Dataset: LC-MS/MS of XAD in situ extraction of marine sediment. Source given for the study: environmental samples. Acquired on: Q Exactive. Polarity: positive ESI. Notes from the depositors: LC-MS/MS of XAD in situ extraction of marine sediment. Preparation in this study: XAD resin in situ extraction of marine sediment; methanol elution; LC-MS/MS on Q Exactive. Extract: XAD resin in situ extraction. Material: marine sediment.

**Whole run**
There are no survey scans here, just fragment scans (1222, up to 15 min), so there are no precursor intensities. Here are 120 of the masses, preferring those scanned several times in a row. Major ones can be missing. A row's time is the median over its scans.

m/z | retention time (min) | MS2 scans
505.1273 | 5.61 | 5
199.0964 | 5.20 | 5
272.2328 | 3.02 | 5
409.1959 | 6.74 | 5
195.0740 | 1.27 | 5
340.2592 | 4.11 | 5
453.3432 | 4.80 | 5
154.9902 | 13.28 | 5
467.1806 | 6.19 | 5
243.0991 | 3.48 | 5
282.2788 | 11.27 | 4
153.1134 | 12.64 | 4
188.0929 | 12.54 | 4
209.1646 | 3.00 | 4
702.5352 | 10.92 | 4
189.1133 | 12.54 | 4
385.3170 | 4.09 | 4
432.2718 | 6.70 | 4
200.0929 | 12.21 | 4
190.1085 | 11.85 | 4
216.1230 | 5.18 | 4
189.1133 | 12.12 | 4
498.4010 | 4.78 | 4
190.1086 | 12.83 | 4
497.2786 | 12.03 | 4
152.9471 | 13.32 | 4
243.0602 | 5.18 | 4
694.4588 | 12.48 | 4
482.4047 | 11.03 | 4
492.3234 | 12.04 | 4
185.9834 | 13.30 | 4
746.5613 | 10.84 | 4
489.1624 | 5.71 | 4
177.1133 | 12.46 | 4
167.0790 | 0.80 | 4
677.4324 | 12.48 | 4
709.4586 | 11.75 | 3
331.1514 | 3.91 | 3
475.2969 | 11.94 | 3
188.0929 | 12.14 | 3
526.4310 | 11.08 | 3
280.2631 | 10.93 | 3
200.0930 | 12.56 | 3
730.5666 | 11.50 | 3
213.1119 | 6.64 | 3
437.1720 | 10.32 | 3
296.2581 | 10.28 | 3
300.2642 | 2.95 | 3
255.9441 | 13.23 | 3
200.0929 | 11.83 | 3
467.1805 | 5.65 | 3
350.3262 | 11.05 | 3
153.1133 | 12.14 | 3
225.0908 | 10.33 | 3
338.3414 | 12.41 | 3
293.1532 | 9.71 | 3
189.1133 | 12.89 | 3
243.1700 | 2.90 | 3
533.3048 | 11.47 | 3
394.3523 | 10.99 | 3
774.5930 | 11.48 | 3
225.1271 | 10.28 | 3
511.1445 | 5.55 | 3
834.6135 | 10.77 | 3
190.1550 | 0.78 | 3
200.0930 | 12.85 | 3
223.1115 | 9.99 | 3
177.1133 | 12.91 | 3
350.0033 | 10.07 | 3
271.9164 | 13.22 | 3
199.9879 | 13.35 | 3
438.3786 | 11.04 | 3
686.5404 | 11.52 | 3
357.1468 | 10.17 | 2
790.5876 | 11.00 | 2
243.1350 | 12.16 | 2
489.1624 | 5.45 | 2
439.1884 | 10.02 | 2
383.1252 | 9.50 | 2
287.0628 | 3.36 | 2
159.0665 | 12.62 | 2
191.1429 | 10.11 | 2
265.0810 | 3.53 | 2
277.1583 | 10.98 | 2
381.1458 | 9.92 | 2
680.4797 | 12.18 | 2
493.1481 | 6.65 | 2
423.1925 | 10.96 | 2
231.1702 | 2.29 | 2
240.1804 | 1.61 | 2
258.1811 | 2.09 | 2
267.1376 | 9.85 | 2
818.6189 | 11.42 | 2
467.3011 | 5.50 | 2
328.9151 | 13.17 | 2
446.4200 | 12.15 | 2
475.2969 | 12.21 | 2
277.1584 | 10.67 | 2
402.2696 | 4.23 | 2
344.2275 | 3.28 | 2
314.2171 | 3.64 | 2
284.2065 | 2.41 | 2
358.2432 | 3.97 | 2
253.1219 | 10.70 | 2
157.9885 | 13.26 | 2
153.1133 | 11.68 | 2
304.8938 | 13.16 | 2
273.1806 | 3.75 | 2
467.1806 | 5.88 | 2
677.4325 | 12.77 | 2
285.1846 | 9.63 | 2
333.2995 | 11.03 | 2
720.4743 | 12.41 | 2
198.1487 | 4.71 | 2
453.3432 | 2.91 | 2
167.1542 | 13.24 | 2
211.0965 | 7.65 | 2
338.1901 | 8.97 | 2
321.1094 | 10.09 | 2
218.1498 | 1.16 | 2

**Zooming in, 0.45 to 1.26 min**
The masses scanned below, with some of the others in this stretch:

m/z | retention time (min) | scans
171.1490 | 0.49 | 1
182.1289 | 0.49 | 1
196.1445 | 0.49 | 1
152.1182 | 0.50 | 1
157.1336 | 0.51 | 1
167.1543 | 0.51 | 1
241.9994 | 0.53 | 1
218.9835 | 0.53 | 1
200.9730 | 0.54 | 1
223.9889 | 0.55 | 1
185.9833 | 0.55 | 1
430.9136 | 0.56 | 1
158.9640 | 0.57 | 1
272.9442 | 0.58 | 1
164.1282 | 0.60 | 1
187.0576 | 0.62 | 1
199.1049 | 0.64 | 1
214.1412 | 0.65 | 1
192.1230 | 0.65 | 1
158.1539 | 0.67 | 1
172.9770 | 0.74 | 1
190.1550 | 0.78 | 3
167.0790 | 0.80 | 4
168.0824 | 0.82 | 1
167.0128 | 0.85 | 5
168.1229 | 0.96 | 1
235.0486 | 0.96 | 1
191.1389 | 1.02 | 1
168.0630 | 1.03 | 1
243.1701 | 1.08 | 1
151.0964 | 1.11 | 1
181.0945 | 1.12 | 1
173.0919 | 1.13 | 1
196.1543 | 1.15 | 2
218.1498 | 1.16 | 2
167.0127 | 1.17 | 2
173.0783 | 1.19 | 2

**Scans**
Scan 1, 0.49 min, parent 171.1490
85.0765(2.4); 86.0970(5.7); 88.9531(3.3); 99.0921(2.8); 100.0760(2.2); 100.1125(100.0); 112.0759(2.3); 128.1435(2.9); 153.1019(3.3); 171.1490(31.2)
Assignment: C9H19N2O+; most likely C9H18N2O as [M+H]+. No structure assigned. Estimated probability 0.93.
Peak formulas, by exact mass: m/z 86.0970 C5H12N+ (C4H7NO lost); m/z 100.1125 C6H14N+ (C3H5NO lost); m/z 171.1490 precursor

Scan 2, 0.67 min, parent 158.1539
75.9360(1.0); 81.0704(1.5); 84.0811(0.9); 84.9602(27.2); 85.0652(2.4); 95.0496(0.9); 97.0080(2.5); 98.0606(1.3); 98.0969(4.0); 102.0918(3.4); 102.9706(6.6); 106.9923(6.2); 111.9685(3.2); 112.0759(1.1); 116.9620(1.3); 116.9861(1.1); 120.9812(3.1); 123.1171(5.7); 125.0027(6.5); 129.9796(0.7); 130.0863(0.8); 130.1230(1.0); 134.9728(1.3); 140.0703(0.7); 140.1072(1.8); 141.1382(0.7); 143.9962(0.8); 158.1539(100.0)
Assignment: Best ion formula, uncertain: C9H20NO+. This spectrum alone may not be enough to confirm it.

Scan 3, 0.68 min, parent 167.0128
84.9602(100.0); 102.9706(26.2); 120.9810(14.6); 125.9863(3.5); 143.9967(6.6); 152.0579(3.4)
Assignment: Likely inorganic or metal-containing ion. Estimated probability 0.80.

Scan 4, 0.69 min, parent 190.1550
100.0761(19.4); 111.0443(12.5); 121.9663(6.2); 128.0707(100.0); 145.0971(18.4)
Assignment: Mass differences fit C2H7N to 145.0971. Low-mass fragments fit 145.0971 C6H13N2O2+, 100.0761 C5H10NO+. Candidate ion formulas, none certain: C8H20N3O2+, score 0.08.

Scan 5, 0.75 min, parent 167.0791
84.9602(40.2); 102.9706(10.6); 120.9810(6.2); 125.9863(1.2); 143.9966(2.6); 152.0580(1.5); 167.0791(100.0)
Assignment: Likely inorganic or metal-containing ion. Estimated probability 0.80.

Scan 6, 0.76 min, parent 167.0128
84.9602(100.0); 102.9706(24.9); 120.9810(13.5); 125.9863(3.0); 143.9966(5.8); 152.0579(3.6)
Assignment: Likely inorganic or metal-containing ion. Estimated probability 0.80.

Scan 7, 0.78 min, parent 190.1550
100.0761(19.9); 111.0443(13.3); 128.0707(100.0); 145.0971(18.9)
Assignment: Mass differences fit C2H7N to 145.0971. Low-mass fragments fit 145.0971 C6H13N2O2+, 100.0761 C5H10NO+.

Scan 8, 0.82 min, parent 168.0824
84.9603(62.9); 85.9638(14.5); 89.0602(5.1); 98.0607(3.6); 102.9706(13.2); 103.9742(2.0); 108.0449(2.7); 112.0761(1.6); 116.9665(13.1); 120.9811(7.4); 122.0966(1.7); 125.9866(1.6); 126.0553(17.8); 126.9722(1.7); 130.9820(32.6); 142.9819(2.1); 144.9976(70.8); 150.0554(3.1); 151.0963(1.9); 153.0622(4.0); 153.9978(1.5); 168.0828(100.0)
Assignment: Low-mass fragments fit 89.0602 C4H9O2+.

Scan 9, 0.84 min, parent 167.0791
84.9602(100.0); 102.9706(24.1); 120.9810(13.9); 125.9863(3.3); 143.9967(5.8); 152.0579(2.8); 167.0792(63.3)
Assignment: Likely inorganic or metal-containing ion. Estimated probability 0.80.

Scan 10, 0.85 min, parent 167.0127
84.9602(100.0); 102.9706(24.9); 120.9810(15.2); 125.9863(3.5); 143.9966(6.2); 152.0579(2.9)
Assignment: Likely inorganic or metal-containing ion. Estimated probability 0.80.

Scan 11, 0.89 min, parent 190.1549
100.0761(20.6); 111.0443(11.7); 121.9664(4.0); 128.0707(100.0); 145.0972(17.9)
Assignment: Mass differences fit C2H7N to 145.0972. Low-mass fragments fit 145.0972 C6H13N2O2+, 100.0761 C5H10NO+. Candidate ion formulas, none certain: C8H20N3O2+, score 0.08.

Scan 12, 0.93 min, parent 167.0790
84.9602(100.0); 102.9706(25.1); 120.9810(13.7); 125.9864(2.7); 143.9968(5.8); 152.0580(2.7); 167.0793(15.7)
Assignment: Likely inorganic or metal-containing ion. Estimated probability 0.80.

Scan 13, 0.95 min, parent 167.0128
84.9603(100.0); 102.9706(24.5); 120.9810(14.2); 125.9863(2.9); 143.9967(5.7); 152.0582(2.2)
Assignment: Likely inorganic or metal-containing ion. Estimated probability 0.80.

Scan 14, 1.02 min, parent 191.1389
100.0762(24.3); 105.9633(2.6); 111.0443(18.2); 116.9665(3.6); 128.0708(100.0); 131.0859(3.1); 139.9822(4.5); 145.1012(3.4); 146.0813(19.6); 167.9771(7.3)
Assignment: Composition C8H19N2O3+; not identified further. Estimated probability 1.00.
Peak formulas, by exact mass: m/z 100.0762 C5H10NO+ (C3H9NO2 lost); m/z 128.0708 C6H10NO2+; m/z 146.0813 C6H12NO3+ (C2H7N lost)

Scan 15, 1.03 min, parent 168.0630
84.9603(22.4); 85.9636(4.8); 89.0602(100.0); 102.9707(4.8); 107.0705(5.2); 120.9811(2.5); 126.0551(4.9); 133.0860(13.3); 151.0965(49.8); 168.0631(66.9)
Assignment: Low-mass fragments fit 107.0705 C4H11O3+, 89.0602 C4H9O2+. Often a marker: 89.0602 (polyethylene glycol unit); isomers are possible.

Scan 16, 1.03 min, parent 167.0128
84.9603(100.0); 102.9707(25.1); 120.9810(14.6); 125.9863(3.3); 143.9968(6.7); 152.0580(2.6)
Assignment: Likely inorganic or metal-containing ion. Estimated probability 0.80.

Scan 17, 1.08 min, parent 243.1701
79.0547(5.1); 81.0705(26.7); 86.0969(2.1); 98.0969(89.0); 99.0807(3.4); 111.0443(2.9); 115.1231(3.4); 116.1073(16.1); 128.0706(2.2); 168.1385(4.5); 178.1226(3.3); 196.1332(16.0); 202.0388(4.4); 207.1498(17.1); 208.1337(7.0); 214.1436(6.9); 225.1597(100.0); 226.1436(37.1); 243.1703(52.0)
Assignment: Composition C12H23N2O3+; not identified further. Estimated probability 0.99.
Peak formulas, by exact mass: m/z 79.0547 C6H7+; m/z 81.0705 C6H9+; m/z 98.0969 C6H12N+; m/z 116.1073 C6H14NO+; m/z 168.1385 C10H18NO+ (C2H5NO2 lost); m/z 196.1332 C11H18NO2+ (CH5NO lost); m/z 207.1498 C12H19N2O+ (2 H2O lost); m/z 208.1337 C12H18NO2+ (H2O + NH3 lost); m/z 214.1436 C11H20NO3+ (CH3N lost); m/z 225.1597 C12H21N2O2+ (H2O lost); m/z 226.1436 C12H20NO3+ (NH3 lost); m/z 243.1703 precursor

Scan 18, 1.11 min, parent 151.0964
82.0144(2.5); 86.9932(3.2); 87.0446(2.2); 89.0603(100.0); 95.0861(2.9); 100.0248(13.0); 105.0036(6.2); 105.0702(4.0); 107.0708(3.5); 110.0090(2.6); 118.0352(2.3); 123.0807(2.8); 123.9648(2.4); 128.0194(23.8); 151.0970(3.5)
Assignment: [M+H]+ of C6H14O4, probably Triethylene glycol, OCCOCCOCCO. Estimated probability 0.80.
Peak formulas, by exact mass: m/z 89.0603 C4H9O2+ (piece *CCOCCO); m/z 151.0970 precursor
Chance of each structure for C6H14O4 [M+H]+: 0.80 Triethylene glycol, OCCOCCOCCO; 0.20 not listed

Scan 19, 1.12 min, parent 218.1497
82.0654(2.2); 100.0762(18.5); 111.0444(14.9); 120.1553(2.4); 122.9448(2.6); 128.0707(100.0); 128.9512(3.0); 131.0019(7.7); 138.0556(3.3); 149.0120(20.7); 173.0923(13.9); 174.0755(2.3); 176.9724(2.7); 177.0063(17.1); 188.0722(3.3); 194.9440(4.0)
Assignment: Mass differences fit C2H7N to 173.0923. Low-mass fragments fit 173.0923 C7H13N2O3+, 128.0707 C6H10NO2+, 100.0762 C5H10NO+. Candidate ion formulas, none certain: C9H20N3O3+, score 0.33.

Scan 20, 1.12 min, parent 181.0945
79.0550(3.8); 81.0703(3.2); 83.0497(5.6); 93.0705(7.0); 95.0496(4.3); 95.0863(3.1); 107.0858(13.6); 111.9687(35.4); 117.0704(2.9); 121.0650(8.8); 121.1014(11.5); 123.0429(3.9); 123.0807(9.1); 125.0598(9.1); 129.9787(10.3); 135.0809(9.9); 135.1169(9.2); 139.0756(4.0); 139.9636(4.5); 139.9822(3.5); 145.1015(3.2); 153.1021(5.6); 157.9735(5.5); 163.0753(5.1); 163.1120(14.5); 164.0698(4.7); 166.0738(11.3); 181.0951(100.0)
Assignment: Low-mass fragments fit 83.0497 C5H7O+, 81.0703 C6H9+.

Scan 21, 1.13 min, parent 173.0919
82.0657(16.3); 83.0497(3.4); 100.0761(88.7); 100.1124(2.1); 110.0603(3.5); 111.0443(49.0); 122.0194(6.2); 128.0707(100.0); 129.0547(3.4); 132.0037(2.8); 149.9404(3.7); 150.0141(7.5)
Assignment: C7H13N2O3+; most likely C7H12N2O3 as [M+H]+. No structure assigned. Estimated probability 0.97.
Peak formulas, by exact mass: m/z 82.0657 C5H8N+ (C2H5NO3 lost); m/z 100.0761 C5H10NO+ (C2H3NO2 lost); m/z 111.0443 C6H7O2+ (CH6N2O lost); m/z 128.0707 C6H10NO2+ (CH3NO lost)

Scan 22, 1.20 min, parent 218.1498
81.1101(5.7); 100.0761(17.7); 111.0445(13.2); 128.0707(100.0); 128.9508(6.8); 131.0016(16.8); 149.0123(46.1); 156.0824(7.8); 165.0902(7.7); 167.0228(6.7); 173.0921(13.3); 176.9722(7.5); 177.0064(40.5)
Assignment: Mass differences fit C2H7N to 173.0921. Low-mass fragments fit 173.0921 C7H13N2O3+, 128.0707 C6H10NO2+, 100.0761 C5H10NO+.

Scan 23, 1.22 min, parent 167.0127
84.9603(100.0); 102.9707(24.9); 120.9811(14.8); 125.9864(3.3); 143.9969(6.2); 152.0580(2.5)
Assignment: Likely inorganic or metal-containing ion. Estimated probability 0.80.

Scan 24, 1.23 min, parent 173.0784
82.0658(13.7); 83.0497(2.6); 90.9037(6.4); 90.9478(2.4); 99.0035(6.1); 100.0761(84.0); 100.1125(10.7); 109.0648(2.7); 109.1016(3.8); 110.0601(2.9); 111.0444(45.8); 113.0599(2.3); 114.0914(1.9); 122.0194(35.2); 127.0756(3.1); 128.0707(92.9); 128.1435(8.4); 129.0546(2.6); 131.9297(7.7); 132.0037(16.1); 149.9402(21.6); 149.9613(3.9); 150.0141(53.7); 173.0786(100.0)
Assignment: Appears at about the same time as scan 18, and together they fit one molecule, C6H14O4, as [M+H]+ there and [M+Na]+ here. So this ion is probably C6H14NaO4+.

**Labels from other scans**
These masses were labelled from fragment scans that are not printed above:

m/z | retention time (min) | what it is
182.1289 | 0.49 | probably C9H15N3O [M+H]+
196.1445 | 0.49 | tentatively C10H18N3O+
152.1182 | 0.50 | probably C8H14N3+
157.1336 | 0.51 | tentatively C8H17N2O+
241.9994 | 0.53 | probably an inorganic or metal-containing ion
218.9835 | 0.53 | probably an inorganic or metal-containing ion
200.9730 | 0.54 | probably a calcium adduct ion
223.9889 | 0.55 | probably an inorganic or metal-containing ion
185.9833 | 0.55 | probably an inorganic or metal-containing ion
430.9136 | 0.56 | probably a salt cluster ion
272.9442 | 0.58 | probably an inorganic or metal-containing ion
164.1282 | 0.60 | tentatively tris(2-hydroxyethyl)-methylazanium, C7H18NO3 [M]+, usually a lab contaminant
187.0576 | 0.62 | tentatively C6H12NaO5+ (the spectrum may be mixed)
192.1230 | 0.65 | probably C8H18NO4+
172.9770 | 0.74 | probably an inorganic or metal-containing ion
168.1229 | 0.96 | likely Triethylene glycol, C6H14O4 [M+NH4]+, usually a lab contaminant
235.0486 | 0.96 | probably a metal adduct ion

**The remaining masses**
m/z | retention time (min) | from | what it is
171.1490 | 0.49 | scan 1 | probably C9H18N2O [M+H]+
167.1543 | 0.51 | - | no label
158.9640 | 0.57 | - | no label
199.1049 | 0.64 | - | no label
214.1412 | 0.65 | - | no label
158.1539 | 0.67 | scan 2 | tentatively C9H20NO+
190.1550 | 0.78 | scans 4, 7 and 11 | no label
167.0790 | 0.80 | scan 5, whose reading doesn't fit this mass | no label
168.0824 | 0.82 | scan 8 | no label
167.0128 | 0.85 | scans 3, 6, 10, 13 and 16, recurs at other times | probably an inorganic or metal-containing ion (perhaps background, or a peak's tail)
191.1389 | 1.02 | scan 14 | C8H19N2O3+
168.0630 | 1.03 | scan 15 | no label
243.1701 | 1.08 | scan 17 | C12H23N2O3+
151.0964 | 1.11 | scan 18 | likely Triethylene glycol, C6H14O4 [M+H]+, usually a lab contaminant
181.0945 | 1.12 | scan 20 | no label
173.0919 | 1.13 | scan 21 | probably C7H12N2O3 [M+H]+
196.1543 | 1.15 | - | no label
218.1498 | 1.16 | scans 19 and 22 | no label
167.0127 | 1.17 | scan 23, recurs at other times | probably an inorganic or metal-containing ion (perhaps background, or a peak's tail)
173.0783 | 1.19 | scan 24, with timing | probably [M+Na]+ of the molecule that gives 151.0964 (likely Triethylene glycol), usually a lab contaminant

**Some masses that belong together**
- At 1.11 min, 2 masses probably come from one molecule, likely Triethylene glycol (C6H14O4), usually a lab contaminant: 151.0964 [M+H]+ and 173.0783 [M+Na]+.